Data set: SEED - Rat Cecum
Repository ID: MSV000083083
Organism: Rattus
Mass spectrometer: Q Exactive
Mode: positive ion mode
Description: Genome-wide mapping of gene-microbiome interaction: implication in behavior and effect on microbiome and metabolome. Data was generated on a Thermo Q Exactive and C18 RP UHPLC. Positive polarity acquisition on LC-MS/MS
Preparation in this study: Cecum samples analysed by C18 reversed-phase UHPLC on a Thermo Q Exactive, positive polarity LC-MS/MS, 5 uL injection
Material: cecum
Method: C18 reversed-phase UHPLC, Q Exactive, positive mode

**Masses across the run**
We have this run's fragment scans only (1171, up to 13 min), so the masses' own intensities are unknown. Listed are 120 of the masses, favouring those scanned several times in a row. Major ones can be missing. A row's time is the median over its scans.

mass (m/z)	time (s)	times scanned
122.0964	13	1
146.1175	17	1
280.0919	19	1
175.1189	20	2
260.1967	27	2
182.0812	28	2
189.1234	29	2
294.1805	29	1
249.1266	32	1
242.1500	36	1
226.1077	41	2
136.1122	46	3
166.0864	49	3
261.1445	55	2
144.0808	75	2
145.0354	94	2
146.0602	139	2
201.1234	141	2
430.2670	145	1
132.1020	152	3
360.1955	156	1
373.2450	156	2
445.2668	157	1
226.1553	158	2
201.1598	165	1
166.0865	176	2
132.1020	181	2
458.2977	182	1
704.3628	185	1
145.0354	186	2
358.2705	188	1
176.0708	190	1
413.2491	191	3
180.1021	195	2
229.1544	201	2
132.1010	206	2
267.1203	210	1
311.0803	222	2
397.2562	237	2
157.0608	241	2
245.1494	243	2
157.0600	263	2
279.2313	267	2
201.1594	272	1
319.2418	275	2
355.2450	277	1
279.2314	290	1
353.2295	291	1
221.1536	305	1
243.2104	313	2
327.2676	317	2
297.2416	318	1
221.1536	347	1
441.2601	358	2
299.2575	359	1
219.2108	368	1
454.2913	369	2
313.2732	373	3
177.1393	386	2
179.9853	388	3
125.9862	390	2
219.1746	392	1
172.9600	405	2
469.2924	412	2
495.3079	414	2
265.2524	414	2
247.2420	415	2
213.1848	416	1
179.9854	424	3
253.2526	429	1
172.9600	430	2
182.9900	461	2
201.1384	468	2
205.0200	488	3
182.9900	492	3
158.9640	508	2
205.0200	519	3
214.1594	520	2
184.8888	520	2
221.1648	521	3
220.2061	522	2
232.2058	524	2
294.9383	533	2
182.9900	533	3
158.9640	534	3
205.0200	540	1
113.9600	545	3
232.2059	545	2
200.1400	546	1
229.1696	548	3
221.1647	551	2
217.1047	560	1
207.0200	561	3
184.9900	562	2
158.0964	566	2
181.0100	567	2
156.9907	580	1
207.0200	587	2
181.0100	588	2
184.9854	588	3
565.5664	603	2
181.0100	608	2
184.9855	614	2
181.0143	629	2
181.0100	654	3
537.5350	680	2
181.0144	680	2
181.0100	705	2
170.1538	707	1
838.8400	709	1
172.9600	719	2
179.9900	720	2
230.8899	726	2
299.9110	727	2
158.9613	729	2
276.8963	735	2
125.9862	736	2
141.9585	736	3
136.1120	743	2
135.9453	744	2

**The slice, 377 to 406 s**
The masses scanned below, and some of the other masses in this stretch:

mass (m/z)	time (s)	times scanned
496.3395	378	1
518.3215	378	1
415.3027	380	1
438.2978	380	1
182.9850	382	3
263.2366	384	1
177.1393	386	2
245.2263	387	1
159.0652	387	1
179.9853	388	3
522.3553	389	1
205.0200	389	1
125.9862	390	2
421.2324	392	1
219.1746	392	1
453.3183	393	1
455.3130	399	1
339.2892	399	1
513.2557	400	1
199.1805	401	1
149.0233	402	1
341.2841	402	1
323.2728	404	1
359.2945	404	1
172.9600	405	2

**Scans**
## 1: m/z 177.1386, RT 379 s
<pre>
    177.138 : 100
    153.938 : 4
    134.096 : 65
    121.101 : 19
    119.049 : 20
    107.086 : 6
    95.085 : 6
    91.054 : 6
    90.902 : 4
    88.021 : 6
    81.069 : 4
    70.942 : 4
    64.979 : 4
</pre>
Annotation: C11H17N2+; most likely C11H16N2 as [M+H]+. No structure assigned. Estimated probability 0.84.
Chance of each structure for C11H16N2 [M+H]+:
- 0.19 1-(3-Methylphenyl)piperazine, Cc1cccc(N2CCNCC2)c1
- 0.05 1-(4-methylphenyl)piperazine, Cc1ccc(N2CCNCC2)cc1
- 0.03 Ortho-Methylphenylpiperazine, Cc1ccccc1N1CCNCC1
- 0.03 1-methyl-3-phenylpiperazine, CN1CCNC(c2ccccc2)C1
- 0.70 something else
Peaks:
- 81.069 C6H9+
- 91.054 C7H7+
- 95.085 C7H11+
- 107.086 C8H11+
- 121.101 C9H13+
- 134.096 C9H12N+
- 177.138 C11H17N2+ (precursor)

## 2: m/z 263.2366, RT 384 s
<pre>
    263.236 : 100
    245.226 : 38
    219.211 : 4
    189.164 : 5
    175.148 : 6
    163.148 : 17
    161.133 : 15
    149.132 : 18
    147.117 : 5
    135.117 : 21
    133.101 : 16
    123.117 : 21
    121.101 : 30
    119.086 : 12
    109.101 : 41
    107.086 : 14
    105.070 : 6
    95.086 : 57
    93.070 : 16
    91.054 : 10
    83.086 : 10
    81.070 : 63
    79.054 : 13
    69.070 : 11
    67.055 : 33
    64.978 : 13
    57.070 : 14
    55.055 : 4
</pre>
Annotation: The ion is C18H31O+. Estimated probability 1.00.
Peaks:
- 55.055 C4H7+
- 57.070 C4H9+
- 67.055 C5H7+
- 69.070 C5H9+
- 79.054 C6H7+
- 81.070 C6H9+
- 83.086 C6H11+
- 91.054 C7H7+
- 93.070 C7H9+
- 95.086 C7H11+
- 105.070 C8H9+
- 107.086 C8H11+
- 109.101 C8H13+
- 119.086 C9H11+
- 121.101 C9H13+
- 123.117 C9H15+
- 133.101 C10H13+
- 135.117 C10H15+
- 147.117 C11H15+
- 149.132 C11H17+
- 161.133 C12H17+
- 163.148 C12H19+
- 175.148 C13H19+
- 189.164 C14H21+
- 219.211 C16H27+
- 245.226 C18H29+
- 263.236 C18H31O+ (precursor)

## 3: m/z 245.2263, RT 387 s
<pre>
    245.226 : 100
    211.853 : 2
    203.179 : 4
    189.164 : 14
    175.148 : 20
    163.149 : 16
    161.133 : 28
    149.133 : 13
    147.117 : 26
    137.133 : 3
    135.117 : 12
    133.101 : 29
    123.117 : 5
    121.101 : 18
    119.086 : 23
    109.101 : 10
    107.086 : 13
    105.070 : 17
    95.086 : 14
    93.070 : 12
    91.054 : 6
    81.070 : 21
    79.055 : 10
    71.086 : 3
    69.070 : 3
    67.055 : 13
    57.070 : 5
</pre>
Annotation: The ion is C18H29+. Estimated probability 1.00.
Peaks:
- 57.070 C4H9+
- 67.055 C5H7+
- 69.070 C5H9+
- 71.086 C5H11+
- 79.055 C6H7+
- 81.070 C6H9+
- 91.054 C7H7+
- 93.070 C7H9+
- 95.086 C7H11+
- 105.070 C8H9+
- 107.086 C8H11+
- 109.101 C8H13+
- 119.086 C9H11+
- 121.101 C9H13+
- 123.117 C9H15+
- 133.101 C10H13+
- 135.117 C10H15+
- 137.133 C10H17+
- 147.117 C11H15+
- 149.133 C11H17+
- 161.133 C12H17+
- 163.149 C12H19+
- 175.148 C13H19+
- 189.164 C14H21+
- 203.179 C15H23+
- 245.226 C18H29+ (precursor)

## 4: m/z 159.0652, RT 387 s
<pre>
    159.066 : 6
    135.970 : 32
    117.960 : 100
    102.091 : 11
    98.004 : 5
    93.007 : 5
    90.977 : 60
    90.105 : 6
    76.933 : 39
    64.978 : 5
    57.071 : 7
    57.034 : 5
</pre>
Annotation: Likely inorganic or metal-containing ion. Estimated probability 0.80.

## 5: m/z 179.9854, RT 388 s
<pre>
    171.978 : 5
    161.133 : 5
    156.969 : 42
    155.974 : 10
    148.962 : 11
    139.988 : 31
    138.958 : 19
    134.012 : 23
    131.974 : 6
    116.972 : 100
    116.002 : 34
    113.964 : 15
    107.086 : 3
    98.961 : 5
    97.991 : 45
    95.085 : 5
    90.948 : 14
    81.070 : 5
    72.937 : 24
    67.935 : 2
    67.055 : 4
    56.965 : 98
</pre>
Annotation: Likely inorganic or metal-containing ion. Estimated probability 0.80.

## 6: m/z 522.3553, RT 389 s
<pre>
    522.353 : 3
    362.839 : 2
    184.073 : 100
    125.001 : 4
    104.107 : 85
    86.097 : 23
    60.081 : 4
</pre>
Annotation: Level 3: LPC 18:1 | C26H52NO7P | [M+H]+.
Peaks:
- 86.097 C5H12N+
- 104.107 C5H14NO+
- 184.073 C5H15NO4P+
- 522.353 C26H53NO7P+ (precursor)

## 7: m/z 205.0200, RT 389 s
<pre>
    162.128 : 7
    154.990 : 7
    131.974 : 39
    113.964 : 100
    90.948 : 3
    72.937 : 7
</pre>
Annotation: Likely inorganic or metal-containing ion. Estimated probability 0.80.

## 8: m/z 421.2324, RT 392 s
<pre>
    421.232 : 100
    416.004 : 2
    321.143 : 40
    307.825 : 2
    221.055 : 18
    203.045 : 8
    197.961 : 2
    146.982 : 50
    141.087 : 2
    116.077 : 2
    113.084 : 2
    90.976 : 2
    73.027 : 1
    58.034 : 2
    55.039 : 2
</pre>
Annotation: C18H39NaO7P+; most likely C18H39O7P as [M+Na]+. No structure assigned. Estimated probability 1.00. Class: Organic phosphoric acids and derivatives.
Chance of each structure for C18H39O7P [M+Na]+:
- 0.17 Tri(butoxyethyl)phosphate, CCCCOCCOP(=O)(OCCOCCCC)OCCOCCCC
- 0.83 something else
Peaks:
- 146.982 C2H5NaO4P+
- 203.045 C6H13NaO4P+
- 221.055 C6H15NaO5P+
- 321.143 C12H27NaO6P+
- 421.232 C18H39NaO7P+ (precursor)

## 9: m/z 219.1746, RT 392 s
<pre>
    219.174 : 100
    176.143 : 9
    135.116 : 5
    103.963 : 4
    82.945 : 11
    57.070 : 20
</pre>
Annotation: C15H23O+; most likely C15H22O as [M+H]+. No structure assigned. Estimated probability 0.75.
Chance of each structure for C15H22O [M+H]+:
- 0.12 3,5-Di-tert-butylbenzaldehyde, CC(C)(C)c1cc(C=O)cc(C(C)(C)C)c1
- 0.88 something else
Peaks:
- 57.070 C4H9+
- 135.116 C10H15+
- 219.174 C15H23O+ (precursor)

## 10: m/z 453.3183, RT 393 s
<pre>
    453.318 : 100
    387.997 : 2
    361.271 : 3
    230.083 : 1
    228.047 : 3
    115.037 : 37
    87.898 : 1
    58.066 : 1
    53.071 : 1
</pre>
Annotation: C24H46NaO6+; most likely C24H46O6 as [M+Na]+. No structure assigned. Estimated probability 0.70.
Chance of each structure for C24H46O6 [M+Na]+:
- 0.15 Sorbitan stearate, CCCCCCCCCCCCCCCCCC(=O)OCC(O)C1OCC(O)C1O
- 0.85 something else
Peaks:
- 115.037 C3H8NaO3+
- 361.271 C21H38NaO3+
- 453.318 C24H46NaO6+ (precursor)

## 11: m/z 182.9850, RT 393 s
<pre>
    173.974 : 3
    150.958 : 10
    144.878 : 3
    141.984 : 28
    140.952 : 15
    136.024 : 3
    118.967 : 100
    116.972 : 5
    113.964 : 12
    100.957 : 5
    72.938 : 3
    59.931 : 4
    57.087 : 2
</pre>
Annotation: Likely inorganic or metal-containing ion. Estimated probability 0.80.

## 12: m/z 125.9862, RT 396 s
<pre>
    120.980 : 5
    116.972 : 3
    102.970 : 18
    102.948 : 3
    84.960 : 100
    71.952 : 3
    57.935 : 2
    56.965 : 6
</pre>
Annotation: Likely inorganic or metal-containing ion. Estimated probability 0.80.

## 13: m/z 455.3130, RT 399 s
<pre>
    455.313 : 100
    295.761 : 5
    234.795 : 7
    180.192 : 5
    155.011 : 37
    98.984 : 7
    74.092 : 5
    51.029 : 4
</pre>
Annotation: Ion formula probably C27H44NaO4+. Estimated probability 0.62.
Chance of each structure for C27H44O4 [M+Na]+:
- 0.29 Chlorogenin, CC1CCC2(OC1)OC1CC3C4CC(O)C5CC(O)CCC5(C)C4CCC3(C)C1C2C
- 0.71 something else

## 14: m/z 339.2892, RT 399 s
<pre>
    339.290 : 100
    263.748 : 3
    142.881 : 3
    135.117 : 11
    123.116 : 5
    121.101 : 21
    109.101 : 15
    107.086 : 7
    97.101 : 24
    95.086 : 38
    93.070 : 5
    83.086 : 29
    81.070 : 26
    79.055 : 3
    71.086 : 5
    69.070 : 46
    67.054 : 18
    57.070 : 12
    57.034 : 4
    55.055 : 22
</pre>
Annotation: C21H39O3+; most likely C21H40O4 as [M+H-H2O]+. No structure assigned. Estimated probability 0.97. Class: Glycerolipids.
Peaks:
- 55.055 C4H7+
- 57.034 C3H5O+
- 57.070 C4H9+
- 67.054 C5H7+
- 69.070 C5H9+
- 71.086 C5H11+
- 79.055 C6H7+
- 81.070 C6H9+
- 83.086 C6H11+
- 93.070 C7H9+
- 95.086 C7H11+
- 97.101 C7H13+
- 107.086 C8H11+
- 109.101 C8H13+
- 121.101 C9H13+
- 123.116 C9H15+
- 135.117 C10H15+
- 339.290 C21H39O3+ (precursor)

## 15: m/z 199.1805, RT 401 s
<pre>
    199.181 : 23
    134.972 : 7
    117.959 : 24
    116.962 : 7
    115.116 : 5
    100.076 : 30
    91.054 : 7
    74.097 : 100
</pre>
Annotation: C11H23N2O+; most likely C11H22N2O as [M+H]+. No structure assigned. Estimated probability 0.91.
Chance of each structure for C11H22N2O [M+H]+:
- 0.20 3-cyclohexyl-1,1-diethylurea, CCN(CC)C(=O)NC1CCCCC1
- 0.80 something else
Peaks:
- 74.097 C4H12N+
- 91.054 C7H7+
- 100.076 C5H10NO+
- 199.181 C11H23N2O+ (precursor)

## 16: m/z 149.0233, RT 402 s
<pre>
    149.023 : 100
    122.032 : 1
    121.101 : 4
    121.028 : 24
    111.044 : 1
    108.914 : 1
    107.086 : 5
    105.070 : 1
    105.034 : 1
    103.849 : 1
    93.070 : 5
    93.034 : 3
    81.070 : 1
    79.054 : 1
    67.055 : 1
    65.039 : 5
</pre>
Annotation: The ion is C8H5O3+. Estimated probability 1.00.
Peaks:
- 65.039 C5H5+
- 93.034 C6H5O+
- 121.028 C7H5O2+
- 149.023 C8H5O3+ (precursor)

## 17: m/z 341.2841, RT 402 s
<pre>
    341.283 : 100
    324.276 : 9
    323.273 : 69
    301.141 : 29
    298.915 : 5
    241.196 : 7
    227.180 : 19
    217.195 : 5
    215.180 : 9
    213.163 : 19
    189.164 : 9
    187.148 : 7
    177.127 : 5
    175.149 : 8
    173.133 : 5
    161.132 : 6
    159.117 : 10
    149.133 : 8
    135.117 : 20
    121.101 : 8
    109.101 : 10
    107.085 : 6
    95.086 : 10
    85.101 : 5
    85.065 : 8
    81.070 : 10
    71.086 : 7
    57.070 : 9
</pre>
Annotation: The ion is C24H37O+. Estimated probability 1.00.
Chance of each structure:
- 0.04 CC(CCC=O)C1CCC2C3CCC4CC(O)CCC4(C)C3=CCC12C as [M+H-H2O]+
- 0.03 CC(=O)CCCC1CCC2C3CC=C4CC(O)CCC4(C)C3CCC12C as [M+H-H2O]+
- 0.03 Lithocholic acid, CC(CCC(=O)O)C1CCC2C3CCC4CC(O)CCC4(C)C3CCC12C as [M+H-2H2O]+
- 0.90 something else
Peaks:
- 57.070 C4H9+
- 71.086 C5H11+
- 81.070 C6H9+
- 85.065 C5H9O+
- 85.101 C6H13+
- 95.086 C7H11+
- 107.085 C8H11+
- 109.101 C8H13+
- 121.101 C9H13+
- 135.117 C10H15+
- 149.133 C11H17+
- 159.117 C12H15+
- 161.132 C12H17+
- 173.133 C13H17+
- 175.149 C13H19+
- 177.127 C12H17O+
- 187.148 C14H19+
- 189.164 C14H21+
- 213.163 C16H21+
- 215.180 C16H23+
- 217.195 C16H25+
- 227.180 C17H23+
- 241.196 C18H25+
- 323.273 C24H35+
- 341.283 C24H37O+ (precursor)

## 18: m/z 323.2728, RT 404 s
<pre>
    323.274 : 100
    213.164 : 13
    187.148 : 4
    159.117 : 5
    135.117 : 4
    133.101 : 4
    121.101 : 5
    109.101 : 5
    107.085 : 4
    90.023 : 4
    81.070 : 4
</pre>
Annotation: Ion formula probably C24H35+. Estimated probability 0.77.
Peaks:
- 81.070 C6H9+
- 107.085 C8H11+
- 109.101 C8H13+
- 121.101 C9H13+
- 133.101 C10H13+
- 135.117 C10H15+
- 159.117 C12H15+
- 187.148 C14H19+
- 213.164 C16H21+
- 323.274 C24H35+ (precursor)

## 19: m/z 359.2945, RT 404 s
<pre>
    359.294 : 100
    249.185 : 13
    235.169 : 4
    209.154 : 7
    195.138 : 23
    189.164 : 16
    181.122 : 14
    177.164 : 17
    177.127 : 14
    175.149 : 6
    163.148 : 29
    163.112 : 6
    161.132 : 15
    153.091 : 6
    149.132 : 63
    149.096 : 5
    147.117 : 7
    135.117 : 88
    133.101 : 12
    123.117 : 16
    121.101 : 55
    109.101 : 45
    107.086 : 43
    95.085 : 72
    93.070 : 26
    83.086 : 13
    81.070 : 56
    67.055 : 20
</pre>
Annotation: Neutral formula C24H40O3 ([M+H-H2O]+); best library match Lithocholic acid, SMILES C1CC(O)CC2CCC3C(CCC4(C)C(C(C)CCC(=O)O)CCC34)C12C.
Peaks:
- 67.055 C5H7+
- 81.070 C6H9+
- 83.086 C6H11+
- 93.070 C7H9+
- 95.085 C7H11+
- 107.086 C8H11+
- 109.101 C8H13+
- 121.101 C9H13+
- 123.117 C9H15+
- 133.101 C10H13+
- 135.117 C10H15+
- 147.117 C11H15+
- 149.096 C10H13O+
- 149.132 C11H17+
- 153.091 C9H13O2+
- 161.132 C12H17+
- 163.112 C11H15O+
- 163.148 C12H19+
- 175.149 C13H19+
- 177.127 C12H17O+
- 177.164 C13H21+
- 181.122 C11H17O2+
- 189.164 C14H21+
- 195.138 C12H19O2+
- 209.154 C13H21O2+
- 235.169 C15H23O2+
- 249.185 C16H25O2+
- 359.294 C24H39O2+ (precursor)

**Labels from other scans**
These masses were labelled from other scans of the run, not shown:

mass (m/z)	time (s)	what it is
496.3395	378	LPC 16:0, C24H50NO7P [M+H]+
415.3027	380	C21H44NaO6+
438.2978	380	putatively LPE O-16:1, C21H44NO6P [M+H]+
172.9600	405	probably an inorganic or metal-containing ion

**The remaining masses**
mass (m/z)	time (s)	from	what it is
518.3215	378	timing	probably [M+Na]+ of the molecule that gives 496.3395 (LPC 16:0)
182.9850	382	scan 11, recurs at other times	probably an inorganic or metal-containing ion (perhaps background, or a peak's tail)
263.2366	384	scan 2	C18H31O+
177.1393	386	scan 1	probably C11H16N2 [M+H]+
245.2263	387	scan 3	C18H29+
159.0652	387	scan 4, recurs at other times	probably an inorganic or metal-containing ion (perhaps background, or a peak's tail)
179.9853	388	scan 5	probably an inorganic or metal-containing ion
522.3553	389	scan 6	LPC 18:1, C26H52NO7P [M+H]+
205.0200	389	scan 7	probably an inorganic or metal-containing ion
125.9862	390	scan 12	probably an inorganic or metal-containing ion
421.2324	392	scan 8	probably C18H39O7P [M+Na]+
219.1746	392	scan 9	probably C15H22O [M+H]+
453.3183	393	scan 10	probably C24H46O6 [M+Na]+
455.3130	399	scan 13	tentatively C27H44NaO4+
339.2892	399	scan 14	probably C21H40O4 [M+H-H2O]+
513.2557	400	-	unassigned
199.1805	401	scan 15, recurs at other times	probably C11H22N2O [M+H]+ (perhaps background, or a peak's tail)
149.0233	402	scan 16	C8H5O3+
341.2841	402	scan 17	C24H37O+
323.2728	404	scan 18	tentatively C24H35+
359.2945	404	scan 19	putatively Lithocholic acid, C24H40O3 [M+H-H2O]+

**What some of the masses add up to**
- At 378 s, 2 masses probably come from one molecule, LPC 16:0 (C24H50NO7P): 496.3395 [M+H]+ and 518.3215 [M+Na]+.